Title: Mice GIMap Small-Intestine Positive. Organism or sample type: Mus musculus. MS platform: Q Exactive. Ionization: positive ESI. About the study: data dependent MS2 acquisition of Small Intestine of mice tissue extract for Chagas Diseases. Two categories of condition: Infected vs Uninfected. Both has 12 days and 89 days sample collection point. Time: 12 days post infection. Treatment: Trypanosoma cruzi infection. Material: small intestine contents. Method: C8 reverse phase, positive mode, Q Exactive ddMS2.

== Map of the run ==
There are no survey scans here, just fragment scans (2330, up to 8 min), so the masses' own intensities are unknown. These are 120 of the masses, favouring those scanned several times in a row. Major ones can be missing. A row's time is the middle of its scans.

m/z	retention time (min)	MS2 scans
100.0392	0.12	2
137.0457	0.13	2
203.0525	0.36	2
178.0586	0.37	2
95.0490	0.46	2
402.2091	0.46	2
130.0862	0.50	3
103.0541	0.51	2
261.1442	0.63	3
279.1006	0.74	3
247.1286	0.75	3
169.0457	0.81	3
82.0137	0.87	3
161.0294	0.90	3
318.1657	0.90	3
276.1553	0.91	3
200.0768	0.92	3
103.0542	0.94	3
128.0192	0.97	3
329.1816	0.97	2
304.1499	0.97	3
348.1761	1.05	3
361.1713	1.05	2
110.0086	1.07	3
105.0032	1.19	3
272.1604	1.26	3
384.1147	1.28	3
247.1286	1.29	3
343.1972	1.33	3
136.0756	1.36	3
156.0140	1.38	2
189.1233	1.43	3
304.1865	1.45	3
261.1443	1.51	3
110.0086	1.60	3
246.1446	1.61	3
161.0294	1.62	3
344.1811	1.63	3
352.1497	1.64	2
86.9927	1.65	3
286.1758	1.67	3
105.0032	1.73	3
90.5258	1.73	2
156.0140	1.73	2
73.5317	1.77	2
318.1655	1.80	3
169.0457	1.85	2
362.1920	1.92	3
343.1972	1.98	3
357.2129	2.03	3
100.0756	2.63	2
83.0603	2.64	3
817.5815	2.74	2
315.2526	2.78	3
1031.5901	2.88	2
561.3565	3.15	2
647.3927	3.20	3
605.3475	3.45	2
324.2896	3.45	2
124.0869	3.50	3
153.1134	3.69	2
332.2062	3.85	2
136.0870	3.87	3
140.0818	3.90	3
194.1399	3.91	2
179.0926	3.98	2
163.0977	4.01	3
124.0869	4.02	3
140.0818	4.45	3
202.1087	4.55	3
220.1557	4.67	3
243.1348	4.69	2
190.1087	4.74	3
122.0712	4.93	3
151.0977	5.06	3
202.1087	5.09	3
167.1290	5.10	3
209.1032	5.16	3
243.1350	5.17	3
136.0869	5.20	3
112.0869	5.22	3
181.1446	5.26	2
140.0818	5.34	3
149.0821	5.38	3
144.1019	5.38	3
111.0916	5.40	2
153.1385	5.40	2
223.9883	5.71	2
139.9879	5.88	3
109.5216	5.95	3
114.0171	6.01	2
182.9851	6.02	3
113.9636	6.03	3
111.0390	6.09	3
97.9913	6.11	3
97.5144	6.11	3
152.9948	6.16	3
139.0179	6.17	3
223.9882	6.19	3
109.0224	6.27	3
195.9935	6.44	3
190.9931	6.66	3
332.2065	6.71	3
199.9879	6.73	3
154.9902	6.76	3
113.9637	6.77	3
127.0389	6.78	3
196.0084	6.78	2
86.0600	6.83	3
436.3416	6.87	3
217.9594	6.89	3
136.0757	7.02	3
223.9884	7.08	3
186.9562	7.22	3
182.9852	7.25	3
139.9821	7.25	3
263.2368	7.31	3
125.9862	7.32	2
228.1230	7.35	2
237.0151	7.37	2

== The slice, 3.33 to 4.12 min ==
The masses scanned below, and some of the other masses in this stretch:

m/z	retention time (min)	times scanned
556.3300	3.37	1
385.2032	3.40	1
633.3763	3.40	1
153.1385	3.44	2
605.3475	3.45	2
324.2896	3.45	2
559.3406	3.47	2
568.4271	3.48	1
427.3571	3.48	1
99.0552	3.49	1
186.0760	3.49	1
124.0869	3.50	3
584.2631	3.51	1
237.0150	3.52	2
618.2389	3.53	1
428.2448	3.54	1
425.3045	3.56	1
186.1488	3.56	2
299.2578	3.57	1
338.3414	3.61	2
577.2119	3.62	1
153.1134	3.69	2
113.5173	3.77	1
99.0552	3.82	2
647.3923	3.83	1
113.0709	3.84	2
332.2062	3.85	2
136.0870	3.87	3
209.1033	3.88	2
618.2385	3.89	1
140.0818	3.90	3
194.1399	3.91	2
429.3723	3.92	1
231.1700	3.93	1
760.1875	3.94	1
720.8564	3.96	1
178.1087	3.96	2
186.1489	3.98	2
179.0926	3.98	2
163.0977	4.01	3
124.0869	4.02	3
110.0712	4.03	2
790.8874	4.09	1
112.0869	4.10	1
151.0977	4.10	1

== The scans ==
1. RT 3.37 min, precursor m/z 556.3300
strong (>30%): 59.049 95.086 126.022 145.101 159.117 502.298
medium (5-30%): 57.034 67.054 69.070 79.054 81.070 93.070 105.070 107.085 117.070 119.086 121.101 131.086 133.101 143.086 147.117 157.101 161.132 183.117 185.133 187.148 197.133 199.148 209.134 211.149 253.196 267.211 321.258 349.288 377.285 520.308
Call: C29H50NO7S+; most likely C29H49NO7S as [M+H]+. No structure assigned. Class: Steroids and steroid derivatives.
Peak assignments: 57.034 C3H5O+; 59.049 C3H7O+; 67.054 C5H7+; 69.070 C5H9+; 79.054 C6H7+; 81.070 C6H9+; 93.070 C7H9+; 95.086 C7H11+; 105.070 C8H9+; 107.085 C8H11+; 117.070 C9H9+; 119.086 C9H11+; 121.101 C9H13+; 126.022 C2H8NO3S+; 131.086 C10H11+; 133.101 C10H13+; 143.086 C11H11+; 145.101 C11H13+; 147.117 C11H15+; 157.101 C12H13+; 159.117 C12H15+; 161.132 C12H17+; 183.117 C14H15+; 185.133 C14H17+; 187.148 C14H19+; 197.133 C15H17+; 199.148 C15H19+; 211.149 C16H19+; 253.196 C19H25+; 267.211 C20H27+; 349.288 C26H37+; 377.285 C27H37O+; 502.298 C29H44NO4S+ (3 H2O lost); 520.308 C29H46NO5S+ (2 H2O lost)

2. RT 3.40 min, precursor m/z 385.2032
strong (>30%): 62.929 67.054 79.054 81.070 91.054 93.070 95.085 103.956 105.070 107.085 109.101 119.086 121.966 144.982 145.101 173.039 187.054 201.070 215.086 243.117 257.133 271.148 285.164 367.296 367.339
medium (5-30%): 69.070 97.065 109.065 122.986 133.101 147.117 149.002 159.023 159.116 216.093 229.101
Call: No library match. No formula scored well. Small ions: 147.117 C11H15+, 145.101 C11H13+, 133.101 C10H13+, 119.086 C9H11+, 109.101 C8H13+, 109.065 C7H9O+, 107.085 C8H11+, 105.070 C8H9+, 97.065 C6H9O+, 95.085 C7H11+, 93.070 C7H9+, 91.054 C7H7+, 81.070 C6H9+, 79.054 C6H7+, 69.070 C5H9+, 67.054 C5H7+.

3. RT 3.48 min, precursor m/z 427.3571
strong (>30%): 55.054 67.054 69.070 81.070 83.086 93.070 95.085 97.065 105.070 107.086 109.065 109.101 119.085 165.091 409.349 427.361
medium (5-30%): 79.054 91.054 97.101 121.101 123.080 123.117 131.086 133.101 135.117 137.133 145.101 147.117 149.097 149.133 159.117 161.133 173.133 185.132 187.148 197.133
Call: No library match. No formula scored well. Small ions: 173.133 C13H17+, 165.091 C10H13O2+, 161.133 C12H17+, 159.117 C12H15+, 149.133 C11H17+, 147.117 C11H15+, 145.101 C11H13+, 137.133 C10H17+, 135.117 C10H15+, 133.101 C10H13+, 131.086 C10H11+, 123.117 C9H15+, 123.080 C8H11O+, 121.101 C9H13+, 119.085 C9H11+, 109.101 C8H13+, 109.065 C7H9O+, 107.086 C8H11+, 105.070 C8H9+, 97.101 C7H13+, 97.065 C6H9O+, 95.085 C7H11+, 93.070 C7H9+, 91.054 C7H7+, 83.086 C6H11+, 81.070 C6H9+, 79.054 C6H7+, 69.070 C5H9+, 67.054 C5H7+, 55.054 C4H7+.

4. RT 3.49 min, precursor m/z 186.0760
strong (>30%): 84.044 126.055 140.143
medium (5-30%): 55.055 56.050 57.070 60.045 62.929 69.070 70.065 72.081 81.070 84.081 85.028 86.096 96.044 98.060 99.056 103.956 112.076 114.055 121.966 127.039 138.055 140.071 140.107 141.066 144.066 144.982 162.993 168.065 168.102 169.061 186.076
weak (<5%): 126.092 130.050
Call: Ion formula C8H12NO4+; adduct and structure open.
Ranked candidates: CC(=O)NC1C2OCC(O2)C(O)C1O as [M+H-H2O]+, p=8%; N-Acetyl-D-Mannosamine, CC(=O)NC(C=O)C(O)C(O)C(O)CO as [M+H-2H2O]+, p=3%; none of these, p=89%
Peak assignments: 55.055 C4H7+ (C4H5NO4 lost); 56.050 C3H6N+ (C5H6O4 lost); 57.070 C4H9+ (C4H3NO4 lost); 60.045 C2H6NO+ (C6H6O3 lost); 69.070 C5H9+ (C3H3NO4 lost); 70.065 C4H8N+ (C4H4O4 lost); 72.081 C4H10N+ (C4H2O4 lost); 81.070 C6H9+ (C2H3NO4 lost); 84.044 C4H6NO+ (C4H6O3 lost); 84.081 C5H10N+ (C3H2O4 lost); 85.028 C4H5O2+ (C4H7NO2 lost); 86.096 C5H12N+ (C3O4 lost); 96.044 C5H6NO+ (C3H6O3 lost); 98.060 C5H8NO+ (C3H4O3 lost); 112.076 C6H10NO+ (C2H2O3 lost); 114.055 C5H8NO2+ (C3H4O2 lost); 126.055 C6H8NO2+ (C2H4O2 lost); 127.039 C6H7O3+ (C2H5NO lost); 130.050 C5H8NO3+ (C3H4O lost); 138.055 C7H8NO2+ (CH4O2 lost); 140.071 C7H10NO2+ (CH2O2 lost); 144.066 C6H10NO3+ (C2H2O lost); 168.065 C8H10NO3+ (H2O lost); 186.076 precursor

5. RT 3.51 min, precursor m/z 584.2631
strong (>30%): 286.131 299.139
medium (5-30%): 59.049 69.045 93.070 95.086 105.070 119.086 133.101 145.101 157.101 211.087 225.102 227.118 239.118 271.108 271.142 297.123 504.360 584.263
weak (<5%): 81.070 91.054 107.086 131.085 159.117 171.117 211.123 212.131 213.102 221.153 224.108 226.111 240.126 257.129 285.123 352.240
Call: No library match. No formula scored well. Small ions: 157.101 C12H13+, 145.101 C11H13+, 133.101 C10H13+, 119.086 C9H11+, 105.070 C8H9+, 95.086 C7H11+, 93.070 C7H9+, 69.045 C3H5N2+, 59.049 C3H7O+.

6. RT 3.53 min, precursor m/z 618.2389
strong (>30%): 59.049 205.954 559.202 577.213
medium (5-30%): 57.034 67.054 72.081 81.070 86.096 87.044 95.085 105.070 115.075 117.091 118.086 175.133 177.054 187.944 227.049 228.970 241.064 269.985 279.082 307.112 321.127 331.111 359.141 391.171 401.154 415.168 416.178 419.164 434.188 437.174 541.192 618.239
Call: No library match. Tentative formulas, best first: C27H40NO15+, score 0.79. If C27H40NO15+: assigned product ions: 577.213 C25H37O15+, 559.202 C25H35O14+, 541.192 C25H33O13+, 434.188 C15H32NO13+, 331.111 C25H15O+, 321.127 C24H17O+, 307.112 C23H15O+, 177.054 C10H9O3+, 175.133 C9H19O3+, 117.091 C6H13O2+, 115.075 C6H11O2+, 105.070 C8H9+, 95.085 C7H11+, 87.044 C4H7O2+, 81.070 C6H9+, 67.054 C5H7+, 59.049 C3H7O+, 57.034 C3H5O+.

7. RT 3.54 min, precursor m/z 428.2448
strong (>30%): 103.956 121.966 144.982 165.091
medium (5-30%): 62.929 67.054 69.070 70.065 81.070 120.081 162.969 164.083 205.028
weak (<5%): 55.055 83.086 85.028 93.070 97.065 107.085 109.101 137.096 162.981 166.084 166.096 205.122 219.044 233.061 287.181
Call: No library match. No formula scored well. Small ions: 165.091 C10H13O2+, 120.081 C8H10N+, 81.070 C6H9+, 70.065 C4H8N+, 69.070 C5H9+, 67.054 C5H7+.

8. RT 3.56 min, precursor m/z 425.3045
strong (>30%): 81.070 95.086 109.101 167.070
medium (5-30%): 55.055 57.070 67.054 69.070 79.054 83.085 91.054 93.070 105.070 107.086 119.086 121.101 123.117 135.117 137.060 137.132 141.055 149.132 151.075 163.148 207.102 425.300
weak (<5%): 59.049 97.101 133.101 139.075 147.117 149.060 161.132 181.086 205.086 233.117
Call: Tentatively COC1=CC(=O)C(C)=C(CC=C(C)CCC=C(C)CCC=C(C)CCC=C(C)C)C1=O or a related isomer (C28H40O3, [M+H]+). Class: Prenol lipids.
Ranked candidates for C28H40O3 [M+H]+: COC1=CC(=O)C(C)=C(CC=C(C)CCC=C(C)CCC=C(C)CCC=C(C)C)C1=O, p=45%; COC1=CC(=O)C(CC=C(C)CCC=C(C)CCC=C(C)CCC=C(C)C)=C(C)C1=O (in silico), p=3%; none of these, p=52%
Peak assignments: 55.055 C4H7+; 57.070 C4H9+; 67.054 C5H7+; 69.070 C5H9+; 79.054 C6H7+; 81.070 C6H9+; 83.085 C6H11+; 91.054 C7H7+; 93.070 C7H9+; 95.086 C7H11+; 105.070 C8H9+; 107.086 C8H11+; 109.101 C8H13+; 119.086 C9H11+; 121.101 C9H13+; 123.117 C9H15+; 133.101 C10H13+; 135.117 C10H15+; 137.060 C8H9O2+; 137.132 C10H17+; 139.075 C8H11O2+; 141.055 C7H9O3+; 147.117 C11H15+; 149.132 C11H17+; 151.075 C9H11O2+; 163.148 C12H19+; 167.070 C9H11O3+; 181.086 C10H13O3+; 205.086 C12H13O3+; 207.102 C12H15O3+; 425.300 precursor

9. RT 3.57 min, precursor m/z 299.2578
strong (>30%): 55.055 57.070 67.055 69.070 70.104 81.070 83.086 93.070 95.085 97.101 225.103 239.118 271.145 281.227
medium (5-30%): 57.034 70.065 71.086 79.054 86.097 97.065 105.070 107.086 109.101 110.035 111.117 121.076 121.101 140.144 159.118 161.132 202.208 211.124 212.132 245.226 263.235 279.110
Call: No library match. No formula scored well. Precursor loses 3 H2O to 245.226. Small ions: 111.117 C8H15+, 109.101 C8H13+, 97.101 C7H13+, 97.065 C6H9O+, 95.085 C7H11+, 93.070 C7H9+, 86.097 C5H12N+, 83.086 C6H11+, 81.070 C6H9+, 79.054 C6H7+, 71.086 C5H11+, 70.065 C4H8N+, 69.070 C5H9+, 67.055 C5H7+, 57.070 C4H9+, 55.055 C4H7+.

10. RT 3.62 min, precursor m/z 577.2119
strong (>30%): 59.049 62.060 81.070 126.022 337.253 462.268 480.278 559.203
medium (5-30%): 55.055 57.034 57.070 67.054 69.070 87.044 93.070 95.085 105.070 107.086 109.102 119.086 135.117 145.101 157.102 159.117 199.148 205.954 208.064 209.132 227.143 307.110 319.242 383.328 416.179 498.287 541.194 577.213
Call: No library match. No formula scored well. Precursor loses H2O to 559.203. Small ions: 159.117 C12H15+, 157.102 C12H13+, 145.101 C11H13+, 135.117 C10H15+, 119.086 C9H11+, 109.102 C8H13+, 107.086 C8H11+, 105.070 C8H9+, 95.085 C7H11+, 93.070 C7H9+, 87.044 C4H7O2+, 81.070 C6H9+, 69.070 C5H9+, 67.054 C5H7+, 62.060 C2H8NO+, 59.049 C3H7O+, 57.070 C4H9+, 57.034 C3H5O+, 55.055 C4H7+.

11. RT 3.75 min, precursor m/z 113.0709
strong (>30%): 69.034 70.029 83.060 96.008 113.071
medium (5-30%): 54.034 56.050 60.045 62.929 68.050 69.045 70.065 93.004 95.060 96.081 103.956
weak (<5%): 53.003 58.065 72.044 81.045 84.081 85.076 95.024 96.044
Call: C5H9N2O+; most likely C5H8N2O as [M+H]+. No structure assigned.
Ranked candidates for C5H8N2O [M+H]+: 2H-pyrimidin-1-ylmethanol, OCN1C=CC=NC1, p=13%; none of these, p=87%
Peak assignments: 54.034 C3H4N+ (C2H5NO lost); 56.050 C3H6N+ (C2H3NO lost); 60.045 C2H6NO+ (C3H3N lost); 68.050 C4H6N+ (CH3NO lost); 69.034 C4H5O+ (CH4N2 lost); 69.045 C3H5N2+ (C2H4O lost); 70.029 C3H4NO+ (C2H5N lost); 70.065 C4H8N+ (HNCO lost); 72.044 C3H6NO+ (C2H3N lost); 83.060 C4H7N2+ (CH2O lost); 95.060 C5H7N2+ (H2O lost); 96.044 C5H6NO+ (NH3 lost); 113.071 precursor

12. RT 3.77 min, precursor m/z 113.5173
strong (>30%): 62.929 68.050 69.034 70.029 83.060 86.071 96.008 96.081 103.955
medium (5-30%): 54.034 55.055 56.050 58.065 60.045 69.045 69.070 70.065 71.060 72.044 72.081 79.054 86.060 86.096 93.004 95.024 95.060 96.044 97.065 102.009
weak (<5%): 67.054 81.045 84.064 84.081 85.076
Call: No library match. No formula scored well.

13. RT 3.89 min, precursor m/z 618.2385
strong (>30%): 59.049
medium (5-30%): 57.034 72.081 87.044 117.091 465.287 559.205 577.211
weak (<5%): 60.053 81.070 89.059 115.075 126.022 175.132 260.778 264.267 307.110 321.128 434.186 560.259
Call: Best ion formula, uncertain: C27H40NO15+.
Peak assignments: 57.034 C3H5O+; 59.049 C3H7O+; 72.081 C4H10N+; 87.044 C4H7O2+; 117.091 C6H13O2+; 175.132 C9H19O3+; 321.128 C24H17O+; 577.211 C25H37O15+ (C2H3N lost)

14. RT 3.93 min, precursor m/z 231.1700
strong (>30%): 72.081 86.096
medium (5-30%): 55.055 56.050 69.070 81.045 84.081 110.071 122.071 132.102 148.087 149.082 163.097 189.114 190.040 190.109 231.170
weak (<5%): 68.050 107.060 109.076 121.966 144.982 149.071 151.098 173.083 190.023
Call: C11H23N2O3+; most likely C11H22N2O3 as [M+H]+. No structure assigned. Class: Carboxylic acids and derivatives.
Ranked candidates for C11H22N2O3 [M+H]+: Valylleucine, CC(C)CC(NC(=O)C(N)C(C)C)C(=O)O, p=16%; Leucylvaline, CC(C)CC(N)C(=O)NC(C(=O)O)C(C)C, p=4%; none of these, p=80%
Peak assignments: 55.055 C4H7+ (C7H16N2O3 lost); 56.050 C3H6N+ (C8H17NO3 lost); 69.070 C5H9+ (C6H14N2O3 lost); 72.081 C4H10N+ (C7H13NO3 lost); 81.045 C4H5N2+; 84.081 C5H10N+ (C6H13NO3 lost); 86.096 C5H12N+ (C6H11NO3 lost); 132.102 C6H14NO2+ (C5H9NO lost); 231.170 precursor

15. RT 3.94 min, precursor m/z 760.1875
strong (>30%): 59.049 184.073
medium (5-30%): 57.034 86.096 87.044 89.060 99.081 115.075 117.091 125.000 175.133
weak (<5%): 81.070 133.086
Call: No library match. No formula scored well. Small ions: 117.091 C6H13O2+, 115.075 C6H11O2+, 99.081 C6H11O+, 89.060 C4H9O2+, 87.044 C4H7O2+, 86.096 C5H12N+, 59.049 C3H7O+, 57.034 C3H5O+.

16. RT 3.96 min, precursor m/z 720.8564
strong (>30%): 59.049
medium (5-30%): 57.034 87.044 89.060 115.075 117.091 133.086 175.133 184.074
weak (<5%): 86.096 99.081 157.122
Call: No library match. No formula scored well. Small ions: 133.086 C6H13O3+, 117.091 C6H13O2+, 115.075 C6H11O2+, 89.060 C4H9O2+, 87.044 C4H7O2+, 59.049 C3H7O+, 57.034 C3H5O+.

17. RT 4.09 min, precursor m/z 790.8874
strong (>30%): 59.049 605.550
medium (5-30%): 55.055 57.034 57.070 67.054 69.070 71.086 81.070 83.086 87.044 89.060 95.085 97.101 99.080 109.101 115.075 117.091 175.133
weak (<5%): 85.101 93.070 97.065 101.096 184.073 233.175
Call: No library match. No formula scored well. Small ions: 117.091 C6H13O2+, 115.075 C6H11O2+, 109.101 C8H13+, 99.080 C6H11O+, 97.101 C7H13+, 95.085 C7H11+, 89.060 C4H9O2+, 87.044 C4H7O2+, 83.086 C6H11+, 81.070 C6H9+, 71.086 C5H11+, 69.070 C5H9+, 67.054 C5H7+, 59.049 C3H7O+, 57.070 C4H9+, 57.034 C3H5O+, 55.055 C4H7+.

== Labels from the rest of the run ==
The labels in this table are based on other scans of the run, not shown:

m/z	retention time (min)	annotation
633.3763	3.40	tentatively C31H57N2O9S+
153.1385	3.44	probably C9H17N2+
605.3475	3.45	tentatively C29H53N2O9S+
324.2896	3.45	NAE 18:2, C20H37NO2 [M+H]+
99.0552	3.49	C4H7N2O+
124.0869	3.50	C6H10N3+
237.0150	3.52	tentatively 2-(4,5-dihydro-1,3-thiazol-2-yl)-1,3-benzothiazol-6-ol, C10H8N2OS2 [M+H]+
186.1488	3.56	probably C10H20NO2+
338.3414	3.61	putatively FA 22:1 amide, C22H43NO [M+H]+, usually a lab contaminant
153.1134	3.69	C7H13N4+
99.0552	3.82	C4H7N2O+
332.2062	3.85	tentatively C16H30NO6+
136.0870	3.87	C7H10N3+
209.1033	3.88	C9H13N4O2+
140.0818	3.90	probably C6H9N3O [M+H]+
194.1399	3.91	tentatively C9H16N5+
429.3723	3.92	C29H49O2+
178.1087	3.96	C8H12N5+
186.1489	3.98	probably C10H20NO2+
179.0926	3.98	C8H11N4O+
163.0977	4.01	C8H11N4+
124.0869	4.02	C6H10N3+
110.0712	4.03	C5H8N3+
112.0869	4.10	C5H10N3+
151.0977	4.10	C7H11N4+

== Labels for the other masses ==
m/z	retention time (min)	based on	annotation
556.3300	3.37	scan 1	probably C29H49NO7S [M+H]+
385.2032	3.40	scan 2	unknown
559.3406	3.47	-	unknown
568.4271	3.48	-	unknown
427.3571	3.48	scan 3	unknown
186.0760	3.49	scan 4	C8H12NO4+
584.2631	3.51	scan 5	unknown
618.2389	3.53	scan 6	unknown
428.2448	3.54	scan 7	unknown
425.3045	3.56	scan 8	tentatively COC1=CC(=O)C(C)=C(CC=C(C)CCC=C(C)CCC=C(C)CCC=C(C)C)C1=O or an isomer, C28H40O3 [M+H]+
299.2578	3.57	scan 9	unknown
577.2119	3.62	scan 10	unknown
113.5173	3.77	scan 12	unknown
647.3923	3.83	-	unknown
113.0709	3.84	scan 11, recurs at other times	probably C5H8N2O [M+H]+ (perhaps background, or a peak's tail)
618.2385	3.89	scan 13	tentatively C27H40NO15+
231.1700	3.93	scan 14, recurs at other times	probably C11H22N2O3 [M+H]+ (perhaps background, or a peak's tail)
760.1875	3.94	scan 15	unknown
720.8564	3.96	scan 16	unknown
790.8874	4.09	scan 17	unknown